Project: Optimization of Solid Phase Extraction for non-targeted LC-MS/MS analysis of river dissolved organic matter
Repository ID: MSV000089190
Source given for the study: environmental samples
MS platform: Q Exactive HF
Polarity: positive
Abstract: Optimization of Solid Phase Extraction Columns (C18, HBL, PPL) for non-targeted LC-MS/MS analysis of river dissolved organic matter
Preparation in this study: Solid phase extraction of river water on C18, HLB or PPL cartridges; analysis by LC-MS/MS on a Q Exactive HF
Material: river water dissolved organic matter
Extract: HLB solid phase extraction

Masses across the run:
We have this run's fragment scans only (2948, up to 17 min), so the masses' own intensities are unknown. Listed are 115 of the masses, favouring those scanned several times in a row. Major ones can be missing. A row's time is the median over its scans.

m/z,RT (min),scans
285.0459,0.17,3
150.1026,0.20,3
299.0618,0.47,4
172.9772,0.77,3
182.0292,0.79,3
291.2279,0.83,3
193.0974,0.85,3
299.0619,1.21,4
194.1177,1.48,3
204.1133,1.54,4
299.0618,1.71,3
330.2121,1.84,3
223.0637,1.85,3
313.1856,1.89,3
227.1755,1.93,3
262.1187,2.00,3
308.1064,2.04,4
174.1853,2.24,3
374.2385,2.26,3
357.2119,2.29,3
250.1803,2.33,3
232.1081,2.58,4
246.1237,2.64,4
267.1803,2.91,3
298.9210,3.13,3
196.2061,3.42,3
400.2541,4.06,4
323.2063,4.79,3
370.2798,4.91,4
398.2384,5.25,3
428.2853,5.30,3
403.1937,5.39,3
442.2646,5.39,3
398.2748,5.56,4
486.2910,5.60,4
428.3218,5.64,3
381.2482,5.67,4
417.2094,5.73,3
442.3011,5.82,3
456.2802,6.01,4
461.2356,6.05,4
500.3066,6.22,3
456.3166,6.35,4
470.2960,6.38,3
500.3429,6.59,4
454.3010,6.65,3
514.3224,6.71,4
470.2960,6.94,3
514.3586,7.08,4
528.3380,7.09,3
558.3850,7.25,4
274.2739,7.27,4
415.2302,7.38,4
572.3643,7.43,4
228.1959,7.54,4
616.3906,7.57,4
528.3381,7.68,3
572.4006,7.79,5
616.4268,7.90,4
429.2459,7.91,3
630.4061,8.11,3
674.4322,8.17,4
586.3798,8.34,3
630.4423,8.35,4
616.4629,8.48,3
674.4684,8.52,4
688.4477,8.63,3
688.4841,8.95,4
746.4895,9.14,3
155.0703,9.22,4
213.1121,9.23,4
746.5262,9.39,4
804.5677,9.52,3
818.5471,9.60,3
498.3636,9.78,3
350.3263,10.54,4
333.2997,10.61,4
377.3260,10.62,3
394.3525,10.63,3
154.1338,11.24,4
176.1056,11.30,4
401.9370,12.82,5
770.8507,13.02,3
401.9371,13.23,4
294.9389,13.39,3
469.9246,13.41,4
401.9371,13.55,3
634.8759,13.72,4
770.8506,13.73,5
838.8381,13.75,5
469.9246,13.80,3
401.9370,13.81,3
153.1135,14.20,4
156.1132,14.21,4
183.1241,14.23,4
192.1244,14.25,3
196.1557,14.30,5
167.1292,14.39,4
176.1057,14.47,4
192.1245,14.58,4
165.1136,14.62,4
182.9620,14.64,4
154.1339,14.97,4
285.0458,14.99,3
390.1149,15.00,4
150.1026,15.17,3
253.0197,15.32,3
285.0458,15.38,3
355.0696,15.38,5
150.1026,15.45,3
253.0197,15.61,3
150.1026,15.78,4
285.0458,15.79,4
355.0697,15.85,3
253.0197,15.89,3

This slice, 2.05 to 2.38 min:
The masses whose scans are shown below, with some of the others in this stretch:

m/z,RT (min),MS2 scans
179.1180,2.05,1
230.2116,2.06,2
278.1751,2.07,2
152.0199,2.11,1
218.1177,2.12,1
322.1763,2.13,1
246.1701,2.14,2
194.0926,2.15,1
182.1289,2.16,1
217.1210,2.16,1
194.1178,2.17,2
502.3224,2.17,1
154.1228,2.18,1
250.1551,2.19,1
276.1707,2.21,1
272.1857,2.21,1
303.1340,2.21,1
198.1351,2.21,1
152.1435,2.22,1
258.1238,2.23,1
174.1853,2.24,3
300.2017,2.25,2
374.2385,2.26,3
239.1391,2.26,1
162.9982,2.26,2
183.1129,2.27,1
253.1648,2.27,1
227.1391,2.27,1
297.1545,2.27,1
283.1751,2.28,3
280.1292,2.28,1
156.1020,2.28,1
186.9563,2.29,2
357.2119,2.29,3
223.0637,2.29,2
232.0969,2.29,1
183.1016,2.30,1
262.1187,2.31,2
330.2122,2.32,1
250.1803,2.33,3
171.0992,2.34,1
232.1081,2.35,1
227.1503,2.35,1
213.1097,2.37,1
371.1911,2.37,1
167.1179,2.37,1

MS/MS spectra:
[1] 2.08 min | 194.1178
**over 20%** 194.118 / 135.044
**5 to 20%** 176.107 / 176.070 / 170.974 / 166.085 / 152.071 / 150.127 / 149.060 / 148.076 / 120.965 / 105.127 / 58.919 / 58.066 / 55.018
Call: Likely formula C11H15NO2 ([M+H]+, ion C11H16NO2+).
Fragment ions: 55.018: C3H3O+; 58.066: C3H8N+; 135.044: C8H7O2+; 148.076: C9H10NO+; 149.060: C9H9O2+; 152.071: C8H10NO2+; 176.107: C11H14NO+; 194.118: C11H16NO2+ precursor

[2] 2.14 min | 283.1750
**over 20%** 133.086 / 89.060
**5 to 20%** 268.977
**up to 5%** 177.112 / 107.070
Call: [M+H]+ of C12H26O7, probably Hexaethylene glycol, OCCOCCOCCOCCOCCOCCO.
Fragment ions: 89.060: C4H9O2+ (piece *CCOCCO); 133.086: C6H13O3+ (piece *CCOCCOCCO)
Chance of each structure for C12H26O7 [M+H]+: Hexaethylene glycol, OCCOCCOCCOCCOCCOCCO 82%; not listed 18%

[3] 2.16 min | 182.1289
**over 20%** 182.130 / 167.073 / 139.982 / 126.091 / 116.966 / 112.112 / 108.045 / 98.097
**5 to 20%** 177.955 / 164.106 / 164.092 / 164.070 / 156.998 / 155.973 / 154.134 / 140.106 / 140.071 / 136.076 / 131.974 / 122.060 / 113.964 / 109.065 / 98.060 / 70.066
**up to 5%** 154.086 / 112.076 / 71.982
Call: Likely formula C9H15N3O ([M+H]+, ion C9H16N3O+).
Fragment ions: 70.066: C4H8N+; 98.060: C5H8NO+; 98.097: C6H12N+; 108.045: C6H6NO+; 109.065: C7H9O+; 112.076: C6H10NO+; 112.112: C7H14N+; 122.060: C7H8NO+; 126.091: C7H12NO+; 136.076: C8H10NO+; 154.134: C8H16N3+; 182.130: C9H16N3O+ precursor
Chance of each structure for C9H15N3O [M+H]+: 2-amino-1-methyl-1,3-diazaspiro[4.5]dec-2-en-4-one, CN1C(N)=NC(=O)C12CCCCC2 21%; CN1C(=O)C2(CCCCC2)N=C1N (in silico) 8%; 2-methylimino-1,3-diazaspiro[4.5]decan-4-one, CN=C1NC(=O)C2(CCCCC2)N1 8%; not listed 63%

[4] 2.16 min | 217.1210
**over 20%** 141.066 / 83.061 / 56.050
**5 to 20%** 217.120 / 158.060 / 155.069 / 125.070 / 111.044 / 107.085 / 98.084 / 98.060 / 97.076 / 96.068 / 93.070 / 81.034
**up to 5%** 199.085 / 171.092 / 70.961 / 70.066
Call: Small ions: 111.044 C6H7O2+, 107.085 C8H11+, 97.076 C5H9N2+, 93.070 C7H9+, 83.061 C4H7N2+, 81.034 C5H5O+.

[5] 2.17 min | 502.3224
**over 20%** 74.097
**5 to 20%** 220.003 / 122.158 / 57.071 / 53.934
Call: Small ions: 74.097 C4H12N+. Candidate ion formulas, none certain: C22H48NO11+, score 0.24.

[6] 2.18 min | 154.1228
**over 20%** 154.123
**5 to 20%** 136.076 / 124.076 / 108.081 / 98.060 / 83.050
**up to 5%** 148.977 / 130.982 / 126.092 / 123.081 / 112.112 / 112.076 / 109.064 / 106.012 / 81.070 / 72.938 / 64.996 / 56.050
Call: Composition C9H16NO+; not identified further. Possibly formed in the source.
Fragment ions: 56.050: C3H6N+; 81.070: C6H9+; 83.050: C5H7O+; 98.060: C5H8NO+; 108.081: C7H10N+; 109.064: C7H9O+; 112.076: C6H10NO+; 112.112: C7H14N+; 123.081: C8H11O+; 124.076: C7H10NO+; 126.092: C7H12NO+; 154.123: C9H16NO+ precursor

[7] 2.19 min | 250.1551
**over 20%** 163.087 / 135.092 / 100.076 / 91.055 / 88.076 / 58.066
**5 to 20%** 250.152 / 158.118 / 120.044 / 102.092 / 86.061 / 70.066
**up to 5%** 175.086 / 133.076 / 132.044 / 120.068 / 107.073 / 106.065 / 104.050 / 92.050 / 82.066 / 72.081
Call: Best ion formula, uncertain: C13H20N3O2+.
Fragment ions: 58.066: C3H8N+; 70.066: C4H8N+; 72.081: C4H10N+; 86.061: C4H8NO+; 88.076: C4H10NO+; 91.055: C7H7+; 100.076: C5H10NO+; 102.092: C5H12NO+; 104.050: C7H6N+; 120.044: C7H6NO+; 133.076: C8H9N2+; 135.092: C8H11N2+; 158.118: C8H16NO2+; 163.087: C9H11N2O+

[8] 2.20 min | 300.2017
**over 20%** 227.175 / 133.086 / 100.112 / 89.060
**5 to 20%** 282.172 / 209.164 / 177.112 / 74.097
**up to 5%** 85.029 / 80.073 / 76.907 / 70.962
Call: Appears at about the same time as scan 2, and together they fit one molecule, C12H26O7, as [M+H]+ there and [M+NH4]+ here. So this ion is probably C12H30NO7+.
Fragment ions: 85.029: C4H5O2+; 89.060: C4H9O2+; 133.086: C6H13O3+

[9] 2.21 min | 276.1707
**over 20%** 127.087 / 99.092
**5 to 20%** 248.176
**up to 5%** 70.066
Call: Likely formula C15H21N3O2 ([M+H]+, ion C15H22N3O2+).
Fragment ions: 99.092: C5H11N2+; 127.087: C6H11N2O+; 248.176: C14H22N3O+

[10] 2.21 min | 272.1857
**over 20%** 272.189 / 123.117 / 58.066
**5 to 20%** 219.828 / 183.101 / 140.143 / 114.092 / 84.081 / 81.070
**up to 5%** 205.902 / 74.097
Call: Likely formula C14H25NO4 ([M+H]+, ion C14H26NO4+). Likely class: Fatty Acyls.
Fragment ions: 58.066: C3H8N+; 81.070: C6H9+; 84.081: C5H10N+; 114.092: C6H12NO+; 123.117: C9H15+; 140.143: C9H18N+; 272.189: C14H26NO4+ precursor
Chance of each structure for C14H25NO4 [M+H]+: COC(=O)CCC(=O)OC1CC(C)(C)NC(C)(C)C1 25%; CC1(C)CC(OC(=O)CCCC(=O)O)CC(C)(C)N1 23%; CC(CC(=O)OC1CC(C)(C)NC(C)(C)C1)C(=O)O 4%; not listed 48%

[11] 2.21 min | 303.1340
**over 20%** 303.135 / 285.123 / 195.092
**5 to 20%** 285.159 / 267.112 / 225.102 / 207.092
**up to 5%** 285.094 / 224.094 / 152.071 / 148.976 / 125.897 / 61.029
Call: Tentatively Aspergillspin B, OCC(O)C(O)CC(O)c1nccc2c1[nH]c1ccccc12 (C16H18N2O4, [M+H]+).
Fragment ions: 195.092: C13H11N2+; 207.092: C14H11N2+; 225.102: C14H13N2O+; 267.112: C16H15N2O2+; 285.123: C16H17N2O3+; 303.135: C16H19N2O4+ precursor
Chance of each structure for C16H18N2O4 [M+H]+: Aspergillspin B, OCC(O)C(O)CC(O)c1nccc2c1[nH]c1ccccc12 54%; not listed 46%

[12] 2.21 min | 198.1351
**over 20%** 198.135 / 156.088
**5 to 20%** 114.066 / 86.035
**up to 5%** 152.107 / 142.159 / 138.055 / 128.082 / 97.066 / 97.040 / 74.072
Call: Neutral formula C8H15N5O ([M+H]+); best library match Atrazine-2-hydroxy, SMILES CCNc1nc(=O)nc(NC(C)C)[nH]1.
Fragment ions: 97.040: C4H5N2O+; 114.066: C4H8N3O+; 128.082: C5H10N3O+; 156.088: C5H10N5O+; 198.135: C8H16N5O+ precursor

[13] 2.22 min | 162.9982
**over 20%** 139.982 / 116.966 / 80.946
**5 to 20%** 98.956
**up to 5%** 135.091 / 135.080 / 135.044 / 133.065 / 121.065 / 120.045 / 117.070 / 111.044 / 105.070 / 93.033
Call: Likely inorganic or metal-containing ion.

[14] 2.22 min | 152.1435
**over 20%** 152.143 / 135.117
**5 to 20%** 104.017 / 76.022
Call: Composition C10H18N+; not identified further.
Fragment ions: 135.117: C10H15+; 152.143: C10H18N+ precursor

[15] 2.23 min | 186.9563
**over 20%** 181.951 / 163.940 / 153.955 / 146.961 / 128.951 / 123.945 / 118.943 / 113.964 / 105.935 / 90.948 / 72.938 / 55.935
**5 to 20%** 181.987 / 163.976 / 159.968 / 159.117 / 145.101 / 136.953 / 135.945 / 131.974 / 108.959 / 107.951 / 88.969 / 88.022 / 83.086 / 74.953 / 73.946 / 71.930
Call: Likely inorganic or metal-containing ion.

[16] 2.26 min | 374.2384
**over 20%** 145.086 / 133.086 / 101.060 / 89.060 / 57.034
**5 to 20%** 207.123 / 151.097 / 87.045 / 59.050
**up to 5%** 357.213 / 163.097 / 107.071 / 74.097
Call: [M+NH4]+ of C15H32O9; a weak lead is 1,3-bis[2-[2-(2-hydroxyethoxy)ethoxy]ethoxy]propan-2-ol, OCCOCCOCCOCC(O)COCCOCCOCCO or something close to it.
Fragment ions: 57.034: C3H5O+; 59.050: C3H7O+; 87.045: C4H7O2+; 89.060: C4H9O2+; 101.060: C5H9O2+; 107.071: C4H11O3+; 133.086: C6H13O3+; 145.086: C7H13O3+; 151.097: C6H15O4+; 163.097: C7H15O4+; 357.213: C15H33O9+
Chance of each structure for C15H32O9 [M+NH4]+: 1,3-bis[2-[2-(2-hydroxyethoxy)ethoxy]ethoxy]propan-2-ol, OCCOCCOCCOCC(O)COCCOCCOCCO 32%; OCCOCCOCC(COCCOCCO)OCCOCCO 7%; OCCOCCOCCOCCOCCOCCOCC(O)CO 4%; not listed 57%

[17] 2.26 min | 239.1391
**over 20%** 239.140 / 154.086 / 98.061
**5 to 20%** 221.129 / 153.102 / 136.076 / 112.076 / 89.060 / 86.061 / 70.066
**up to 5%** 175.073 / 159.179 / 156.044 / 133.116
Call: Likely formula C12H18N2O3 ([M+H]+, ion C12H19N2O3+).
Fragment ions: 70.066: C4H8N+; 86.061: C4H8NO+; 98.061: C5H8NO+; 112.076: C6H10NO+; 136.076: C8H10NO+; 153.102: C8H13N2O+; 154.086: C8H12NO2+; 221.129: C12H17N2O2+; 239.140: C12H19N2O3+ precursor
Chance of each structure for C12H18N2O3 [M+H]+: O=C(CCN1CCCC1=O)CN1CCCC1=O (in silico) 12%; not listed 88%

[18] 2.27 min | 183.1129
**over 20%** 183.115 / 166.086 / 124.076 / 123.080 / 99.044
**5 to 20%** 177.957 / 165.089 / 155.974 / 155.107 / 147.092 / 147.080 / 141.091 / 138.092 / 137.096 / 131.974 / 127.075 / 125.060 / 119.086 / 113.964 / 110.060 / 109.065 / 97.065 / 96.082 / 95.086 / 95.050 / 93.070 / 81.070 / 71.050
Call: Likely formula C9H14N2O2 ([M+H]+, ion C9H15N2O2+).
Fragment ions: 71.050: C4H7O+; 81.070: C6H9+; 93.070: C7H9+; 95.050: C6H7O+; 95.086: C7H11+; 96.082: C6H10N+; 97.065: C6H9O+; 99.044: C5H7O2+; 109.065: C7H9O+; 110.060: C6H8NO+; 123.080: C8H11O+; 124.076: C7H10NO+; 125.060: C7H9O2+; 127.075: C7H11O2+; 138.092: C8H12NO+; 141.091: C8H13O2+; 147.092: C9H11N2+; 166.086: C9H12NO2+

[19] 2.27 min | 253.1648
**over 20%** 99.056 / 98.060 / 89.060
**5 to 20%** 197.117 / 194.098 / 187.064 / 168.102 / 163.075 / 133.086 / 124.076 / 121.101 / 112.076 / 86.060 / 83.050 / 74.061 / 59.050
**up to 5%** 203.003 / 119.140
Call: Likely formula C11H24O6 ([M+H]+, ion C11H25O6+).
Fragment ions: 59.050: C3H7O+; 83.050: C5H7O+; 89.060: C4H9O2+; 121.101: C9H13+; 133.086: C6H13O3+
Chance of each structure for C11H24O6 [M+H]+: 2,5,8,11,14-Pentaoxahexadecan-16-ol, COCCOCCOCCOCCOCCO 6%; OCCCOCCOCCOCCOCCO (in silico) 4%; not listed 90%

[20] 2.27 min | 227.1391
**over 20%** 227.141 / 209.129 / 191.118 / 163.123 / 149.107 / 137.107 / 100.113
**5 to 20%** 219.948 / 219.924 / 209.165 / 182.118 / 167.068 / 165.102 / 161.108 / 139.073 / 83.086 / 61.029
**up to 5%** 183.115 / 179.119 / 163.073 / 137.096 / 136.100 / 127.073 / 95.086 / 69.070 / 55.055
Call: Likely formula C11H18N2O3 ([M+H]+, ion C11H19N2O3+).
Fragment ions: 55.055: C4H7+; 61.029: C2H5O2+; 69.070: C5H9+; 83.086: C6H11+; 95.086: C7H11+; 100.113: C6H14N+; 137.096: C9H13O+; 137.107: C8H13N2+; 149.107: C9H13N2+; 161.108: C10H13N2+; 163.123: C10H15N2+; 165.102: C9H13N2O+; 179.119: C10H15N2O+; 182.118: C10H16NO2+; 191.118: C11H15N2O+; 209.129: C11H17N2O2+; 227.141: C11H19N2O3+ precursor

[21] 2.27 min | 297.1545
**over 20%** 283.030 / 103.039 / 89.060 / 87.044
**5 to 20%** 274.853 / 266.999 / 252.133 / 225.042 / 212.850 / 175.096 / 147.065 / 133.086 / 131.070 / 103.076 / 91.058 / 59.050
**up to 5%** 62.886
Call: Likely formula C12H24O8 ([M+H]+, ion C12H25O8+).
Fragment ions: 59.050: C3H7O+; 87.044: C4H7O2+; 89.060: C4H9O2+; 103.039: C4H7O3+; 103.076: C5H11O2+; 131.070: C6H11O3+; 133.086: C6H13O3+; 147.065: C6H11O4+; 175.096: C8H15O4+

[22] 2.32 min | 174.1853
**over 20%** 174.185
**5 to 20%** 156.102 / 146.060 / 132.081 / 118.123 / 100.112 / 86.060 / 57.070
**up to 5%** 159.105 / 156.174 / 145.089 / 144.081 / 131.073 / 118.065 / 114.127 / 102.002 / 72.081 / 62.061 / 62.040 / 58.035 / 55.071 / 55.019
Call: Tentatively 2-(dibutylamino)ethanol, CCCCN(CCO)CCCC (C10H23NO, [M+H]+).

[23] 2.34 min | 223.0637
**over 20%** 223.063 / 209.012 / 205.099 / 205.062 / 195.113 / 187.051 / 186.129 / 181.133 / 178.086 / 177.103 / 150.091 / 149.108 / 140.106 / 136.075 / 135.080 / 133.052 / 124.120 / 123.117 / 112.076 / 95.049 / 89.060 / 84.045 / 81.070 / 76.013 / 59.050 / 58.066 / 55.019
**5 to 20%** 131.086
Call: Small ions: 131.086 C10H11+, 95.049 C6H7O+, 89.060 C4H9O2+, 84.045 C4H6NO+, 81.070 C6H9+, 59.050 C3H7O+, 58.066 C3H8N+. Possible markers: 89.060 (polyethylene glycol unit), 84.045 (glutamate or glutamine fragment).

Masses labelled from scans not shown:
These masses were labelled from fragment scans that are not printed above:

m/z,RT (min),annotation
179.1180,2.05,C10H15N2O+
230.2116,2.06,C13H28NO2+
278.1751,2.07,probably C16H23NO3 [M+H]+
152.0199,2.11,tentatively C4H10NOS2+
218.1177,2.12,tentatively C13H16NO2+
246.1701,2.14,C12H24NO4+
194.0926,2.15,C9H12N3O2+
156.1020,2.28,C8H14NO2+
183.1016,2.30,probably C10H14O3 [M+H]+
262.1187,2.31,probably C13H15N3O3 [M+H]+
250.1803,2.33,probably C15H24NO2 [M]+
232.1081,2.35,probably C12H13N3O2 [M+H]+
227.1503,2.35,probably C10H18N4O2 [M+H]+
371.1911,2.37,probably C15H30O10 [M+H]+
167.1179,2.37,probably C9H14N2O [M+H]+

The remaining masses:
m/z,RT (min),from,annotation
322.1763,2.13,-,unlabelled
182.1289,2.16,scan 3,probably C9H15N3O [M+H]+
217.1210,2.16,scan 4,unlabelled
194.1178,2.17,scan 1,probably C11H15NO2 [M+H]+
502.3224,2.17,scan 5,unlabelled
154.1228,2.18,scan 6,C9H16NO+
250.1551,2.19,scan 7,tentatively C13H20N3O2+
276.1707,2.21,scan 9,probably C15H21N3O2 [M+H]+
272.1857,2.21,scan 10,probably C14H25NO4 [M+H]+
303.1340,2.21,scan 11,"tentatively Aspergillspin B, C16H18N2O4 [M+H]+"
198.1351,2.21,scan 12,"putatively Atrazine-2-hydroxy, C8H15N5O [M+H]+"
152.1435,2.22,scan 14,C10H18N+
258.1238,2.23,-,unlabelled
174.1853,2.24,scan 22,"tentatively 2-(dibutylamino)ethanol, C10H23NO [M+H]+, usually a lab contaminant"
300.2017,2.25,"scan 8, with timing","probably [M+NH4]+ of the molecule that gives 283.1751 (likely Hexaethylene glycol), usually a lab contaminant"
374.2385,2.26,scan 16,"tentatively 1,3-bis[2-[2-(2-hydroxyethoxy)ethoxy]ethoxy]propan-2-ol or an isomer, C15H32O9 [M+NH4]+, usually a lab contaminant"
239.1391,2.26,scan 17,probably C12H18N2O3 [M+H]+
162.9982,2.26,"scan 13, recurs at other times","probably an inorganic or metal-containing ion (perhaps background, or a peak's tail)"
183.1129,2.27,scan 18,probably C9H14N2O2 [M+H]+
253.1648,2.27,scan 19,probably C11H24O6 [M+H]+
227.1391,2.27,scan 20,probably C11H18N2O3 [M+H]+
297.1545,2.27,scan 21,probably C12H24O8 [M+H]+
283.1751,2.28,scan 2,"likely Hexaethylene glycol, C12H26O7 [M+H]+, usually a lab contaminant"
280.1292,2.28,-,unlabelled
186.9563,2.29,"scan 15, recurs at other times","probably an inorganic or metal-containing ion (perhaps background, or a peak's tail)"
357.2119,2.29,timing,"probably [M+H]+ of the molecule that gives 374.2385 (C15H32O9), usually a lab contaminant"
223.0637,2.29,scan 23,unlabelled
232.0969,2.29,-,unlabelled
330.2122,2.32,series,"likely a PEG-type polymer or detergent, in a series 44.026 Da apart in neutral mass"
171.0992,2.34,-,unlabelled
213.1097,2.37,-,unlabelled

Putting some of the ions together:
- At 2.26 min, 2 masses probably come from one molecule, tentatively 1,3-bis[2-[2-(2-hydroxyethoxy)ethoxy]ethoxy]propan-2-ol or an isomer (C15H32O9), usually a lab contaminant: 374.2385 [M+NH4]+ and 357.2119 [M+H]+.
- At 2.28 min, 2 masses probably come from one molecule, likely Hexaethylene glycol (C12H26O7), usually a lab contaminant: 283.1751 [M+H]+ and 300.2017 [M+NH4]+.